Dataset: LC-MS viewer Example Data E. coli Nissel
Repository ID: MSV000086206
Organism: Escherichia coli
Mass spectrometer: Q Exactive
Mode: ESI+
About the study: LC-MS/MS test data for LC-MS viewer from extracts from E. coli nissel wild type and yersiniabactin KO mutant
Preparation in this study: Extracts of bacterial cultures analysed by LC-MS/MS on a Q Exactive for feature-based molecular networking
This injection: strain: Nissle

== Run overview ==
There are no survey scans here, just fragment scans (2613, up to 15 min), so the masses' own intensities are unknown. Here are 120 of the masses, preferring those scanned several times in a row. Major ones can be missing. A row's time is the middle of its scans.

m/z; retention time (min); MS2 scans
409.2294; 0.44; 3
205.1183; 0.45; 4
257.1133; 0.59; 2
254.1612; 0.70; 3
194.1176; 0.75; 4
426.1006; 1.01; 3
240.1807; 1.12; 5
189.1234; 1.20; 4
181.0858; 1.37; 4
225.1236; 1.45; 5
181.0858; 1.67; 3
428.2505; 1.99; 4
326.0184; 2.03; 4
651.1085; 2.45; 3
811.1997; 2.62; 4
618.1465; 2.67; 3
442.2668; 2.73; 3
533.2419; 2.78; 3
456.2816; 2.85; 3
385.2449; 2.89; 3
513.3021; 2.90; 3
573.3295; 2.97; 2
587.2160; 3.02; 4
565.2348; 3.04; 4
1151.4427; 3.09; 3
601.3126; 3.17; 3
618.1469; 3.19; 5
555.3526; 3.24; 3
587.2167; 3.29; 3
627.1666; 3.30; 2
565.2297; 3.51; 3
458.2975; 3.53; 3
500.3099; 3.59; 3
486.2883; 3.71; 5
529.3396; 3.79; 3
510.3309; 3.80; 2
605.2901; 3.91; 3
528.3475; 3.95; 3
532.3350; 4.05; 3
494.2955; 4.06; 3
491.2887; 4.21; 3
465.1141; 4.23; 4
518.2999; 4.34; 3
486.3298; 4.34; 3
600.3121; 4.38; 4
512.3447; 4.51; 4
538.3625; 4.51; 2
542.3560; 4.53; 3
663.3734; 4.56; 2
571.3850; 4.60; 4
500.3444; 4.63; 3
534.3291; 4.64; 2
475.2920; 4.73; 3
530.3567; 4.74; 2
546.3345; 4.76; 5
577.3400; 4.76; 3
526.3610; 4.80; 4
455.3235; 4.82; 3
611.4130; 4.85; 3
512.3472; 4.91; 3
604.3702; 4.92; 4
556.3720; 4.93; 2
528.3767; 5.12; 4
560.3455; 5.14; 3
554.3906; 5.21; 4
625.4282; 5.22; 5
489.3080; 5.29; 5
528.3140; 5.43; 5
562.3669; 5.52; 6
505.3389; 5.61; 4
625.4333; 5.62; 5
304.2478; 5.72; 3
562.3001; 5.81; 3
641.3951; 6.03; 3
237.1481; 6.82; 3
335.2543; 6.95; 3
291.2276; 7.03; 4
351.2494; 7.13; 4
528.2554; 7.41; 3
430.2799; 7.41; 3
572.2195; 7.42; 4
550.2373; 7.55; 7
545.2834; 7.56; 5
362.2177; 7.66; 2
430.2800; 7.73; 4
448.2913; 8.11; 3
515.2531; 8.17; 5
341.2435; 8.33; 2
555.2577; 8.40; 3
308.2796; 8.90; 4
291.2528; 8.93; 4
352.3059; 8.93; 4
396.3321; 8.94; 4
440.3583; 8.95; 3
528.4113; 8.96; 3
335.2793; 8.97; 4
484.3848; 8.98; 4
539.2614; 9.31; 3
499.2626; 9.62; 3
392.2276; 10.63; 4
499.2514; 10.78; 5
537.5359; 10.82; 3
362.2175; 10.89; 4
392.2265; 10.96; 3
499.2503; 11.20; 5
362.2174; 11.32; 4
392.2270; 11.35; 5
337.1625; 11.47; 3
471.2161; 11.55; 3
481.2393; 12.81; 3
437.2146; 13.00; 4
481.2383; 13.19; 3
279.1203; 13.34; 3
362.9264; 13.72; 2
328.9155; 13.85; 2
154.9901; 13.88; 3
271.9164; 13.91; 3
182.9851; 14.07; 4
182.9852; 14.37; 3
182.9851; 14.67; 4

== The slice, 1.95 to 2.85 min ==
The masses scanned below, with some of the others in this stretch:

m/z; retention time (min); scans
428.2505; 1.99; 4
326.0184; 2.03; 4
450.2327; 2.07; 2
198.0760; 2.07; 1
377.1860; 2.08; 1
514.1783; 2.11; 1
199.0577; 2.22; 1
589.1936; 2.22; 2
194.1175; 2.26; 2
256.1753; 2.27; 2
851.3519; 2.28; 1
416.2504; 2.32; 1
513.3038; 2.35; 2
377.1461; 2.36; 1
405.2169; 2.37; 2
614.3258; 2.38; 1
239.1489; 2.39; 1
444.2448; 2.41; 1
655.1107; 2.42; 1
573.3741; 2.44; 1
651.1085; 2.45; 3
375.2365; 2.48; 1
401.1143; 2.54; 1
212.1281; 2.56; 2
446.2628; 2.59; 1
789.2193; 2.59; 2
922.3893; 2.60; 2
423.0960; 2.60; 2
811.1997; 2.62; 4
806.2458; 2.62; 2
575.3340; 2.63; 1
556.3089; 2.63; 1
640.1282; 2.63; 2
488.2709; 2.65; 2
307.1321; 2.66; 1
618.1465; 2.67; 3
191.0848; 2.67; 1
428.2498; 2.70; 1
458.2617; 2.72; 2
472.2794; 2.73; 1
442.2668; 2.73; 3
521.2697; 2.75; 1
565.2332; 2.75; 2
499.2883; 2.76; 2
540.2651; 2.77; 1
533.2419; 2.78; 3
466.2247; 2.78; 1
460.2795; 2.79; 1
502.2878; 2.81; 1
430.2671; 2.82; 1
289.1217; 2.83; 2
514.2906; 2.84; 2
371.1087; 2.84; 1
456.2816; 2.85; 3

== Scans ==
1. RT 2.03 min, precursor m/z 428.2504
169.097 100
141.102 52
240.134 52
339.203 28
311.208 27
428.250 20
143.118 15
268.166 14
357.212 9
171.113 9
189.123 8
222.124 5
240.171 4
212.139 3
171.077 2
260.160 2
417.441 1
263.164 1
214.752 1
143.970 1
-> Likely formula C19H33N5O6 ([M+H]+, ion C19H34N5O6+). Likely class: Polypeptides.
Peak formulas, by exact mass: 141.102: C7H13N2O+; 143.118: C7H15N2O+; 169.097: C8H13N2O2+; 171.113: C8H15N2O2+; 189.123: C8H17N2O3+; 222.124: C11H16N3O2+; 240.134: C11H18N3O3+; 240.171: C12H22N3O2+; 268.166: C13H22N3O3+; 311.208: C15H27N4O3+; 339.203: C16H27N4O4+; 428.250: C19H34N5O6+ precursor
Possible structures for C19H33N5O6 [M+H]+ (probability): CC(N)C(=O)N1CCCC1C(=O)NC(C)C(=O)NC(C(=O)NC(C)C(=O)O)C(C)C (in silico), p=22%; none of these, p=78%

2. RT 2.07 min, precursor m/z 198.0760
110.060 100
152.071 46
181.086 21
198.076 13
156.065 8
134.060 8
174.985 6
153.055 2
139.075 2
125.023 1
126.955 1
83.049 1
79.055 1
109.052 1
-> Likely formula C9H11NO4 ([M+H]+, ion C9H12NO4+).
Peak formulas, by exact mass: 110.060: C6H8NO+; 134.060: C8H8NO+; 152.071: C8H10NO2+; 156.065: C7H10NO3+; 198.076: C9H12NO4+ precursor
Possible structures for C9H11NO4 [M+H]+ (probability): 2-acetamido-3-(furan-2-yl)propanoic acid, CC(=O)NC(Cc1ccco1)C(=O)O, p=20%; 3-hydroxy-2-(4-hydroxyanilino)propanoic acid, O=C(O)C(CO)Nc1ccc(O)cc1, p=12%; dopa, NC(Cc1ccc(O)c(O)c1)C(=O)O, p=6%; none of these, p=62%

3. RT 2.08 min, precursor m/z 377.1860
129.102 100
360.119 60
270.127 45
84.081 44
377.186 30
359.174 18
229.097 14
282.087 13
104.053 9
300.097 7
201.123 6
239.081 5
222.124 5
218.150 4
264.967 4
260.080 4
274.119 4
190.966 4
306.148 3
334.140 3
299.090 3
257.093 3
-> Mass differences fit H2O to 359.174. Small ions: 129.102 C6H13N2O+, 84.081 C5H10N+.

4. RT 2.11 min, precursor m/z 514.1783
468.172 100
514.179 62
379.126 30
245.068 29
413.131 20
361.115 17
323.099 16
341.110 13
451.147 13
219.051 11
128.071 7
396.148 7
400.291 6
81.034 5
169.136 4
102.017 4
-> Mass differences fit CH2O2 to 468.172. Small ions: 128.071 C6H10NO2+.

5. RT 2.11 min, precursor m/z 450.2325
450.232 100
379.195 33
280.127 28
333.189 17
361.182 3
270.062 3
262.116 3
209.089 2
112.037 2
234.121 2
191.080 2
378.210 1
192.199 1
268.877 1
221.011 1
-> Comes out with scan 1, and the two masses fit one molecule, C19H33N5O6, as [M+H]+ there and [M+Na]+ here. That would make the ion C19H33N5NaO6+.
Peak formulas, by exact mass: 112.037: C3H7NNaO2+; 191.080: C8H12N2NaO2+; 209.089: C8H14N2NaO3+; 234.121: C10H17N3NaO2+; 262.116: C11H17N3NaO3+; 280.127: C11H19N3NaO4+; 333.189: C15H26N4NaO3+; 379.195: C16H28N4NaO5+; 450.232: C19H33N5NaO6+ precursor
Possible structures for C19H33N5O6 [M+Na]+ (probability): CC(N)C(=O)N1CCCC1C(=O)NC(C)C(=O)NC(C(=O)NC(C)C(=O)O)C(C)C (in silico), p=8%; CC(NC(=O)C(NC(=O)C(C)NC(=O)C(C)NC(=O)C1CCCN1)C(C)C)C(=O)O (in silico), p=5%; none of these, p=87%

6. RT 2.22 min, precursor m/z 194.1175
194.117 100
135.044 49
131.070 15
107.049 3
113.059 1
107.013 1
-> Ion formula C11H16NO2+; adduct and structure open.
Peak formulas, by exact mass: 107.049: C7H7O+; 135.044: C8H7O2+; 194.117: C11H16NO2+ precursor

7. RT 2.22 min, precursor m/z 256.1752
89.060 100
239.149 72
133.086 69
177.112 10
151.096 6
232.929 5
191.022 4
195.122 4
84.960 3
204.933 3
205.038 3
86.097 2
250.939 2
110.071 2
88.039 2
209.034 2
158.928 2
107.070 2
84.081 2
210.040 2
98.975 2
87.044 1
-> pentaethylene glycol, OCCOCCOCCOCCOCCO; C10H22O6, [M+NH4]+. No standard was run. Likely class: Organooxygen compounds.
Peak formulas, by exact mass: 89.060: C4H9O2+; 133.086: C6H13O3+; 151.096: C6H15O4+; 177.112: C8H17O4+; 239.149: C10H23O6+
Possible structures for C10H22O6 [M+NH4]+ (probability): pentaethylene glycol, OCCOCCOCCOCCOCCO, p=90%; none of these, p=10%

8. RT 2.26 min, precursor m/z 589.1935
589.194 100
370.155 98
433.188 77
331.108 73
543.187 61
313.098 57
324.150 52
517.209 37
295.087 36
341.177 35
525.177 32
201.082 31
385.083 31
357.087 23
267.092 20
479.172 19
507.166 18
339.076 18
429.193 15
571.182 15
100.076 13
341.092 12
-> Mass differences fit H2O to 571.182, CH2O2 to 543.187, CH2O2 + H2O to 525.177. Tentative formulas, best first: C30H29N4O9+ 0.52. Top candidate: [M+H]+ of C30H28N4O9. If C30H29N4O9+: fragments: 571.182 C30H27N4O8+, 543.187 C29H27N4O7+, 525.177 C29H25N4O6+, 517.209 C28H29N4O6+, 479.172 C28H23N4O4+, 433.188 C24H25N4O4+, 429.193 C25H25N4O3+, 385.083 C22H13N2O5+, 370.155 C23H20N3O2+, 357.087 C21H13N2O4+, 341.177 C22H21N4+, 341.092 C21H13N2O3+, 339.076 C21H11N2O3+, 331.108 C20H15N2O3+, 324.150 C22H18N3+, 313.098 C20H13N2O2+, 295.087 C20H11N2O+, 267.092 C19H11N2+, 100.076 C5H10NO+.

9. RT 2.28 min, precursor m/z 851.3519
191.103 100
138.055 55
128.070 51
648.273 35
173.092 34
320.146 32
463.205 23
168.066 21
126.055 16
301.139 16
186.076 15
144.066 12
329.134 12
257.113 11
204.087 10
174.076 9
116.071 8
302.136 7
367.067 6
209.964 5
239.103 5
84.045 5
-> Likely formula C34H54N6O19 ([M+H]+, ion C34H55N6O19+). Likely class: Carboxylic acids and derivatives.
Peak formulas, by exact mass: 84.045: C4H6NO+; 116.071: C5H10NO2+; 126.055: C6H8NO2+; 128.070: C6H10NO2+; 138.055: C7H8NO2+; 144.066: C6H10NO3+; 168.066: C8H10NO3+; 173.092: C7H13N2O3+; 174.076: C7H12NO4+; 186.076: C8H12NO4+; 191.103: C7H15N2O4+; 239.103: C11H15N2O4+; 257.113: C11H17N2O5+; 301.139: C13H21N2O6+; 320.146: C12H22N3O7+; 329.134: C14H21N2O7+; 648.273: C26H42N5O14+
Possible structures for C34H54N6O19 [M+H]+ (probability): (NAG)(anNAM)-Aem, CC(=O)NC1C(OC2C3COC(O3)C(NC(C)=O)C2OC(C)C(=O)NC(C)C(=O)NC(CCC(=O)NC(CCCC(N)C(=O)O)C(=O)O)C(=O)O)OC(CO)C(O)C1O, p=6%; CC(=O)NC1C(OC2C3COC(O3)C(NC(C)=O)C2OC(C)C(=O)NC(C)C(=O)NC(CCC(=O)O)C(=O)NC(CCCC(N)C(=O)O)C(=O)O)OC(CO)C(O)C1O, p=5%; none of these, p=89%

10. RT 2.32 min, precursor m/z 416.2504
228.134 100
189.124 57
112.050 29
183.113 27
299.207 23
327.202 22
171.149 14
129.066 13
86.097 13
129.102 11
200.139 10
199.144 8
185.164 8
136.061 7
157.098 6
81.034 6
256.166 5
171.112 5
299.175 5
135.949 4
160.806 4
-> Likely formula C18H33N5O6 ([M+H]+, ion C18H34N5O6+).
Peak formulas, by exact mass: 81.034: C5H5O+; 86.097: C5H12N+; 112.050: C4H6N3O+; 129.066: C5H9N2O2+; 129.102: C6H13N2O+; 157.098: C7H13N2O2+; 171.112: C8H15N2O2+; 171.149: C9H19N2O+; 183.113: C9H15N2O2+; 185.164: C10H21N2O+; 189.124: C8H17N2O3+; 199.144: C10H19N2O2+; 200.139: C9H18N3O2+; 228.134: C10H18N3O3+; 256.166: C12H22N3O3+; 299.207: C14H27N4O3+; 327.202: C15H27N4O4+
Possible structures for C18H33N5O6 [M+H]+ (probability): CC(N)C(=O)NCC(=O)NC(C(=O)NC(C(=O)NC(C)C(=O)O)C(C)C)C(C)C (in silico), p=7%; CC(NC(=O)C(NC(=O)C(NC(=O)C(N)CCC(N)=O)C(C)C)C(C)C)C(=O)O (in silico), p=5%; none of these, p=88%

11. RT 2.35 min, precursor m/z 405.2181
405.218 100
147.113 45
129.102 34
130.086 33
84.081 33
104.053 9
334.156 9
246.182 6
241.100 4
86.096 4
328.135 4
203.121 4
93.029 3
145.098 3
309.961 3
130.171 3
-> Small ions: 147.113 C6H15N2O2+, 130.086 C6H12NO2+, 129.102 C6H13N2O+, 86.096 C5H12N+, 84.081 C5H10N+. Tentative formulas, best first: C25H29N2O3+ 0.35.

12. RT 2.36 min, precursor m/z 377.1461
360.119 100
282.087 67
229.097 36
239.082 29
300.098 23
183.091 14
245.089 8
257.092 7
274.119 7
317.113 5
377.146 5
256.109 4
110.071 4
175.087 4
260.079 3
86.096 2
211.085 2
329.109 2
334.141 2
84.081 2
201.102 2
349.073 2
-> Ion formula C17H21N4O6+; adduct and structure open. Likely class: Indoles and derivatives.
Peak formulas, by exact mass: 110.071: C5H8N3+; 183.091: C12H11N2+; 229.097: C13H13N2O2+; 239.082: C14H11N2O2+; 256.109: C14H14N3O2+; 257.092: C14H13N2O3+; 274.119: C14H16N3O3+; 282.087: C15H12N3O3+; 300.098: C15H14N3O4+; 317.113: C16H17N2O5+; 360.119: C17H18N3O6+; 377.146: C17H21N4O6+ precursor

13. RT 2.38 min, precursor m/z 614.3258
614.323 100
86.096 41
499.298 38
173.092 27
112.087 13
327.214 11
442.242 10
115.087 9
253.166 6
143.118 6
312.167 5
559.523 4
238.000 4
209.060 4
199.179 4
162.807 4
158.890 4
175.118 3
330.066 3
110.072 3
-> Small ions: 173.092 C7H13N2O3+, 143.118 C7H15N2O+, 115.087 C5H11N2O+, 112.087 C5H10N3+, 110.072 C5H8N3+, 86.096 C5H12N+.

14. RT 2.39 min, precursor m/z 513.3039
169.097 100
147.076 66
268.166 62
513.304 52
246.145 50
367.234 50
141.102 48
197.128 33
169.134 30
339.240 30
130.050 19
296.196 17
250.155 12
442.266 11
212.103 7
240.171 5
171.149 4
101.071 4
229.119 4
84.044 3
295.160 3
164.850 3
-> Likely formula C23H40N6O7 ([M+H]+, ion C23H41N6O7+). Likely class: Polypeptides.
Peak formulas, by exact mass: 101.071: C4H9N2O+; 130.050: C5H8NO3+; 141.102: C7H13N2O+; 147.076: C5H11N2O3+; 169.097: C8H13N2O2+; 169.134: C9H17N2O+; 171.149: C9H19N2O+; 197.128: C10H17N2O2+; 212.103: C9H14N3O3+; 240.171: C12H22N3O2+; 246.145: C10H20N3O4+; 250.155: C13H20N3O2+; 268.166: C13H22N3O3+; 296.196: C15H26N3O3+; 339.240: C17H31N4O3+; 367.234: C18H31N4O4+; 442.266: C20H36N5O6+; 513.304: C23H41N6O7+ precursor
Possible structures for C23H40N6O7 [M+H]+ (probability): CC(N)C(=O)N1CCCC1C(=O)NC(C(=O)NC(C(=O)NC(CCC(N)=O)C(=O)O)C(C)C)C(C)C (in silico), p=18%; none of these, p=82%

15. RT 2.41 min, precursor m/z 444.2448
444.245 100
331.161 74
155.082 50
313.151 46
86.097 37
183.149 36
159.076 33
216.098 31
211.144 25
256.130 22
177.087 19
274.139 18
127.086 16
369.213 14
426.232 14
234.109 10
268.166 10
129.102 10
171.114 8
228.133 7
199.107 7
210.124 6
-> Likely formula C19H33N5O7 ([M+H]+, ion C19H34N5O7+).
Peak formulas, by exact mass: 86.097: C5H12N+; 127.086: C6H11N2O+; 129.102: C6H13N2O+; 155.082: C7H11N2O2+; 159.076: C6H11N2O3+; 171.114: C8H15N2O2+; 177.087: C6H13N2O4+; 183.149: C10H19N2O+; 210.124: C10H16N3O2+; 211.144: C11H19N2O2+; 216.098: C8H14N3O4+; 234.109: C8H16N3O5+; 256.130: C11H18N3O4+; 268.166: C13H22N3O3+; 274.139: C11H20N3O5+; 313.151: C13H21N4O5+; 331.161: C13H23N4O6+; 369.213: C17H29N4O5+; 444.245: C19H34N5O7+ precursor

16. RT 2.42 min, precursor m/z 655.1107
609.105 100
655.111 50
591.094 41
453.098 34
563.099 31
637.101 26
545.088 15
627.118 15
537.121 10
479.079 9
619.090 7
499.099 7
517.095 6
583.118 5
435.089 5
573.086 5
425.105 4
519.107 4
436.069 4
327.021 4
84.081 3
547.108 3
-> Mass differences fit H2O to 637.101, CH2O2 to 609.105, CH2O2 + H2O to 591.094.

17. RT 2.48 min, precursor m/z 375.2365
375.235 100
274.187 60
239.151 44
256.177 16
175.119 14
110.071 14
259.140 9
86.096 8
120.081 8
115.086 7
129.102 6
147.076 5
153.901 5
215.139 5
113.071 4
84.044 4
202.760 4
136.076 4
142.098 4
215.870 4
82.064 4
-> Small ions: 147.076 C5H11N2O3+, 136.076 C8H10NO+, 129.102 C6H13N2O+, 120.081 C8H10N+, 115.086 C5H11N2O+, 113.071 C5H9N2O+, 110.071 C5H8N3+, 86.096 C5H12N+, 84.044 C4H6NO+.

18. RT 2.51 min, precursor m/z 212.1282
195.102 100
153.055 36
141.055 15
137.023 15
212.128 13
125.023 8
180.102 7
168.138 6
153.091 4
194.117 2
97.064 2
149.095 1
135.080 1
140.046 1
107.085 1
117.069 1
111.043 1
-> Ion formula C11H18NO3+; adduct and structure open.
Peak formulas, by exact mass: 125.023: C6H5O3+; 141.055: C7H9O3+; 153.055: C8H9O3+; 168.138: C10H18NO+; 180.102: C10H14NO2+; 195.102: C11H15O3+; 212.128: C11H18NO3+ precursor

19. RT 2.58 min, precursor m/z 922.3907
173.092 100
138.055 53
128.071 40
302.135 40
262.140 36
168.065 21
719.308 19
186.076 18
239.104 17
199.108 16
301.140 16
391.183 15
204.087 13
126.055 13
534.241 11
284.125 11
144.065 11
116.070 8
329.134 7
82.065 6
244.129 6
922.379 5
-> Level 3: C37H59N7O20 | [M+H]+ | (NAG)(anNAM)-AemA or isomer | CC(=O)NC1C(OC2C3COC(O3)C(NC(C)=O)C2OC(C)C(=O)NC(C)C(=O)NC(CCC(=O)NC(CCCC(N)C(=O)O)C(=O)NC(C)C(=O)O)C(=O)O)OC(CO)C(O)C1O. Belongs to Organic acids and derivatives > Carboxylic acids and derivatives.
Peak formulas, by exact mass: 116.070: C5H10NO2+; 126.055: C6H8NO2+; 128.071: C6H10NO2+; 138.055: C7H8NO2+; 144.065: C6H10NO3+; 168.065: C8H10NO3+; 173.092: C7H13N2O3+; 186.076: C8H12NO4+; 199.108: C9H15N2O3+; 204.087: C8H14NO5+; 239.104: C12H11N6+; 244.129: C10H18N3O4+; 262.140: C10H20N3O5+; 302.135: C12H20N3O6+; 329.134: C14H21N2O7+; 391.183: C15H27N4O8+; 922.379: C37H60N7O20+ precursor

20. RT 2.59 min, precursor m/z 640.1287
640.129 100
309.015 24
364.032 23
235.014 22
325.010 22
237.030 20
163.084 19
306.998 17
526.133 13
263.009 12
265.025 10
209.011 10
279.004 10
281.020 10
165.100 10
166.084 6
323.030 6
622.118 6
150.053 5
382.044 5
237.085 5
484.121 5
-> Ion C23H23FN7O14+; neutral C23H22FN7O14, RDBE 16; structure open.
Peak formulas, by exact mass: 622.118: C23H21FN7O13+; 640.129: C23H23FN7O14+ precursor

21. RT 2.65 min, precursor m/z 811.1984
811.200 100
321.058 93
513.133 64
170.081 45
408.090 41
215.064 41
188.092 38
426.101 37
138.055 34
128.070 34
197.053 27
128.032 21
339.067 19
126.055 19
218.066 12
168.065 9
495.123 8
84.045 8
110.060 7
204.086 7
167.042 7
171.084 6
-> Small ions: 170.081 C8H12NO3+, 168.065 C8H10NO3+, 138.055 C7H8NO2+, 128.070 C6H10NO2+, 126.055 C6H8NO2+, 110.060 C6H8NO+, 84.045 C4H6NO+.

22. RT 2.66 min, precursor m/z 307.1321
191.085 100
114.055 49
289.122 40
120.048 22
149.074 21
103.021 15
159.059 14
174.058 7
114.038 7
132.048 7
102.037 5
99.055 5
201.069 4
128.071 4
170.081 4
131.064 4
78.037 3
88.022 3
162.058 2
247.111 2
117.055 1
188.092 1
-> Likely formula C12H22N2O5S ([M+H]+, ion C12H23N2O5S+). Likely class: Carboxylic acids and derivatives.
Peak formulas, by exact mass: 99.055: C4H7N2O+; 102.037: C4H8NS+; 103.021: C4H7OS+; 114.038: C5H8NS+; 114.055: C5H8NO2+; 120.048: C4H10NOS+; 128.071: C6H10NO2+; 132.048: C5H10NOS+; 149.074: C5H13N2OS+; 159.059: C6H11N2OS+; 170.081: C8H12NO3+; 174.058: C7H12NO2S+; 191.085: C7H15N2O2S+; 201.069: C8H13N2O2S+; 289.122: C12H21N2O4S+

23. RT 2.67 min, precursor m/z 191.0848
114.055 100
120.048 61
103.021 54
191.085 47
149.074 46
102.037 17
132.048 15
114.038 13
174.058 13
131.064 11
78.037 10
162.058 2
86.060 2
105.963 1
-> Ion formula C7H15N2O2S+; adduct and structure open. Likely class: Carboxylic acids and derivatives.
Peak formulas, by exact mass: 78.037: C2H8NS+; 102.037: C4H8NS+; 103.021: C4H7OS+; 114.038: C5H8NS+; 114.055: C5H8NO2+; 120.048: C4H10NOS+; 131.064: C5H11N2S+; 132.048: C5H10NOS+; 149.074: C5H13N2OS+; 174.058: C7H12NO2S+; 191.085: C7H15N2O2S+ precursor

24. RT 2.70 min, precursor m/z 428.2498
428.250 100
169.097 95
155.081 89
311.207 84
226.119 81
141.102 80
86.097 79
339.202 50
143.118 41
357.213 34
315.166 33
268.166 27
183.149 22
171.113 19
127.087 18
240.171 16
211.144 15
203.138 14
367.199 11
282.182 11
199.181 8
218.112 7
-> Likely formula C19H33N5O6 ([M+H]+, ion C19H34N5O6+). Likely class: Polypeptides.
Peak formulas, by exact mass: 86.097: C5H12N+; 127.087: C6H11N2O+; 141.102: C7H13N2O+; 143.118: C7H15N2O+; 155.081: C7H11N2O2+; 169.097: C8H13N2O2+; 171.113: C8H15N2O2+; 183.149: C10H19N2O+; 199.181: C11H23N2O+; 203.138: C9H19N2O3+; 211.144: C11H19N2O2+; 226.119: C10H16N3O3+; 240.171: C12H22N3O2+; 268.166: C13H22N3O3+; 282.182: C14H24N3O3+; 311.207: C15H27N4O3+; 315.166: C13H23N4O5+; 339.202: C16H27N4O4+; 357.213: C16H29N4O5+; 367.199: C17H27N4O5+; 428.250: C19H34N5O6+ precursor

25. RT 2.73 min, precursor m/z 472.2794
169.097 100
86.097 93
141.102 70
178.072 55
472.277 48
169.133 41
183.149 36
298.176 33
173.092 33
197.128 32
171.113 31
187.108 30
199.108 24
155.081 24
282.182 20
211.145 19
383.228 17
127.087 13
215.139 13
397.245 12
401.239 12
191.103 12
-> Small ions: 173.092 C7H13N2O3+, 171.113 C8H15N2O2+, 169.133 C9H17N2O+, 169.097 C8H13N2O2+, 155.081 C7H11N2O2+, 141.102 C7H13N2O+, 127.087 C6H11N2O+, 86.097 C5H12N+. Tentative formulas, best first: C26H38N3O5+ 0.14.

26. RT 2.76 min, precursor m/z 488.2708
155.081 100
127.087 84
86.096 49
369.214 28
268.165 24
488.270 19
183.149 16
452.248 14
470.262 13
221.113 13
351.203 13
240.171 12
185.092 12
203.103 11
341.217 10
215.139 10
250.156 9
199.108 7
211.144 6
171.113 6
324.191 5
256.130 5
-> Likely formula C21H37N5O8 ([M+H]+, ion C21H38N5O8+). Likely class: Polypeptides.
Peak formulas, by exact mass: 86.096: C5H12N+; 127.087: C6H11N2O+; 155.081: C7H11N2O2+; 171.113: C8H15N2O2+; 183.149: C10H19N2O+; 185.092: C8H13N2O3+; 199.108: C9H15N2O3+; 203.103: C8H15N2O4+; 211.144: C11H19N2O2+; 215.139: C10H19N2O3+; 221.113: C8H17N2O5+; 240.171: C12H22N3O2+; 250.156: C13H20N3O2+; 256.130: C11H18N3O4+; 268.165: C13H22N3O3+; 324.191: C16H26N3O4+; 351.203: C17H27N4O4+; 369.214: C17H29N4O5+; 470.262: C21H36N5O7+; 488.270: C21H38N5O8+ precursor
Possible structures for C21H37N5O8 [M+H]+ (probability): CC(C)CC(NC(=O)C1CCCN1C(=O)CN)C(=O)NC(C(=O)NC(C(=O)O)C(C)O)C(C)O (in silico), p=10%; none of these, p=90%

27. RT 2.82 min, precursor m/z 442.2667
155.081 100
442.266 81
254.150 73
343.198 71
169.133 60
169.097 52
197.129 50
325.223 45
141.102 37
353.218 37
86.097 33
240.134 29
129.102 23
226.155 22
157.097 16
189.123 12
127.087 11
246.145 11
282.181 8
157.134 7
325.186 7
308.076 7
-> Likely formula C20H35N5O6 ([M+H]+, ion C20H36N5O6+). Likely class: Polypeptides.
Peak formulas, by exact mass: 86.097: C5H12N+; 127.087: C6H11N2O+; 129.102: C6H13N2O+; 141.102: C7H13N2O+; 155.081: C7H11N2O2+; 157.097: C7H13N2O2+; 157.134: C8H17N2O+; 169.097: C8H13N2O2+; 169.133: C9H17N2O+; 189.123: C8H17N2O3+; 197.129: C10H17N2O2+; 226.155: C11H20N3O2+; 240.134: C11H18N3O3+; 246.145: C10H20N3O4+; 254.150: C12H20N3O3+; 282.181: C14H24N3O3+; 325.186: C15H25N4O4+; 325.223: C16H29N4O3+; 343.198: C15H27N4O5+; 353.218: C17H29N4O4+; 442.266: C20H36N5O6+ precursor
Possible structures for C20H35N5O6 [M+H]+ (probability): CC(NC(=O)C(NC(=O)CNC(=O)C1CCCN1C(=O)C(N)C(C)C)C(C)C)C(=O)O (in silico), p=16%; none of these, p=84%

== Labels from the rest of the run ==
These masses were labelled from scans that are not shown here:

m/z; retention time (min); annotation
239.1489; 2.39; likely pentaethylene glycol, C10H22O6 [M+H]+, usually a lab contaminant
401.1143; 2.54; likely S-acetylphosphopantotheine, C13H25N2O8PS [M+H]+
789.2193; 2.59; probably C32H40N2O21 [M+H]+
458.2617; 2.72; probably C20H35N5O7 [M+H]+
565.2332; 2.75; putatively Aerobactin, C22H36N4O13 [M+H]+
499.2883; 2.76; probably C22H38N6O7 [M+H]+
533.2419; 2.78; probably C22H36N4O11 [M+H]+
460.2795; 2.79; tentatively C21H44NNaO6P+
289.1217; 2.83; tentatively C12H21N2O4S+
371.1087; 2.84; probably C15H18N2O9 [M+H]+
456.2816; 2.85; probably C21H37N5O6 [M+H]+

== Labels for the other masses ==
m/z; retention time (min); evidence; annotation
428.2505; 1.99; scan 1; probably C19H33N5O6 [M+H]+
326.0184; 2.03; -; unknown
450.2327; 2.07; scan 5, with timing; probably [M+Na]+ of the molecule that gives 428.2505 (C19H33N5O6)
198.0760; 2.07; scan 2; probably C9H11NO4 [M+H]+
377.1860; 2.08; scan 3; unknown
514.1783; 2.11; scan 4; unknown
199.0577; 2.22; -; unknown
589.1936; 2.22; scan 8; unknown
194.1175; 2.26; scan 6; C11H16NO2+
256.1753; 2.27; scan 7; pentaethylene glycol, C10H22O6 [M+NH4]+, usually a lab contaminant
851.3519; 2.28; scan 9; probably C34H54N6O19 [M+H]+
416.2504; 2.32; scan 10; probably C18H33N5O6 [M+H]+
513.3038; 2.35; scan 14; probably C23H40N6O7 [M+H]+
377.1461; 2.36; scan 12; C17H21N4O6+
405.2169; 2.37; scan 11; unknown
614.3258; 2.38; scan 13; unknown
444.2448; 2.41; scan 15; probably C19H33N5O7 [M+H]+
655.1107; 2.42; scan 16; unknown
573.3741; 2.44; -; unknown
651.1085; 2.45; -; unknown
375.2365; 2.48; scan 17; unknown
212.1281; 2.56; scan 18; C11H18NO3+
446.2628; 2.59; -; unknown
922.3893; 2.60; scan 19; tentatively (NAG)(anNAM)-AemA or an isomer, C37H59N7O20 [M+H]+
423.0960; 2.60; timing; probably [M+Na]+ of the molecule that gives 401.1143 (likely S-acetylphosphopantotheine)
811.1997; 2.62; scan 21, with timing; probably [M+Na]+ of the molecule that gives 789.2193 (C32H40N2O21)
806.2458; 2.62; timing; probably [M+NH4]+ of the molecule that gives 789.2193 (C32H40N2O21)
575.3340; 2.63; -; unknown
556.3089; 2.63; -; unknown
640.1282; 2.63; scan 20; C23H23FN7O14+
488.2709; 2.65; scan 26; probably C21H37N5O8 [M+H]+
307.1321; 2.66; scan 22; probably C12H22N2O5S [M+H]+
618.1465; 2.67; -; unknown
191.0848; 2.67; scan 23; C7H15N2O2S+
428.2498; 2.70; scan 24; probably C19H33N5O6 [M+H]+
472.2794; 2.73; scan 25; unknown
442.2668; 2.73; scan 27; probably C20H35N5O6 [M+H]+
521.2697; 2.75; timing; probably [M+Na]+ of the molecule that gives 499.2883 (C22H38N6O7)
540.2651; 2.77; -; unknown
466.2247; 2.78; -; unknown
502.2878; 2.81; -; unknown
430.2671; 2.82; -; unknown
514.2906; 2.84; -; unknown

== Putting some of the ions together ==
- At 1.99 min, 2 masses probably come from one molecule, C19H33N5O6: 428.2505 [M+H]+ and 450.2327 [M+Na]+.
- At 2.54 min, 2 masses probably come from one molecule, likely S-acetylphosphopantotheine (C13H25N2O8PS): 401.1143 [M+H]+ and 423.0960 [M+Na]+.
- At 2.59 min, 3 masses probably come from one molecule, C32H40N2O21: 789.2193 [M+H]+, 811.1997 [M+Na]+ and 806.2458 [M+NH4]+.
- At 2.76 min, 2 masses probably come from one molecule, C22H38N6O7: 499.2883 [M+H]+ and 521.2697 [M+Na]+.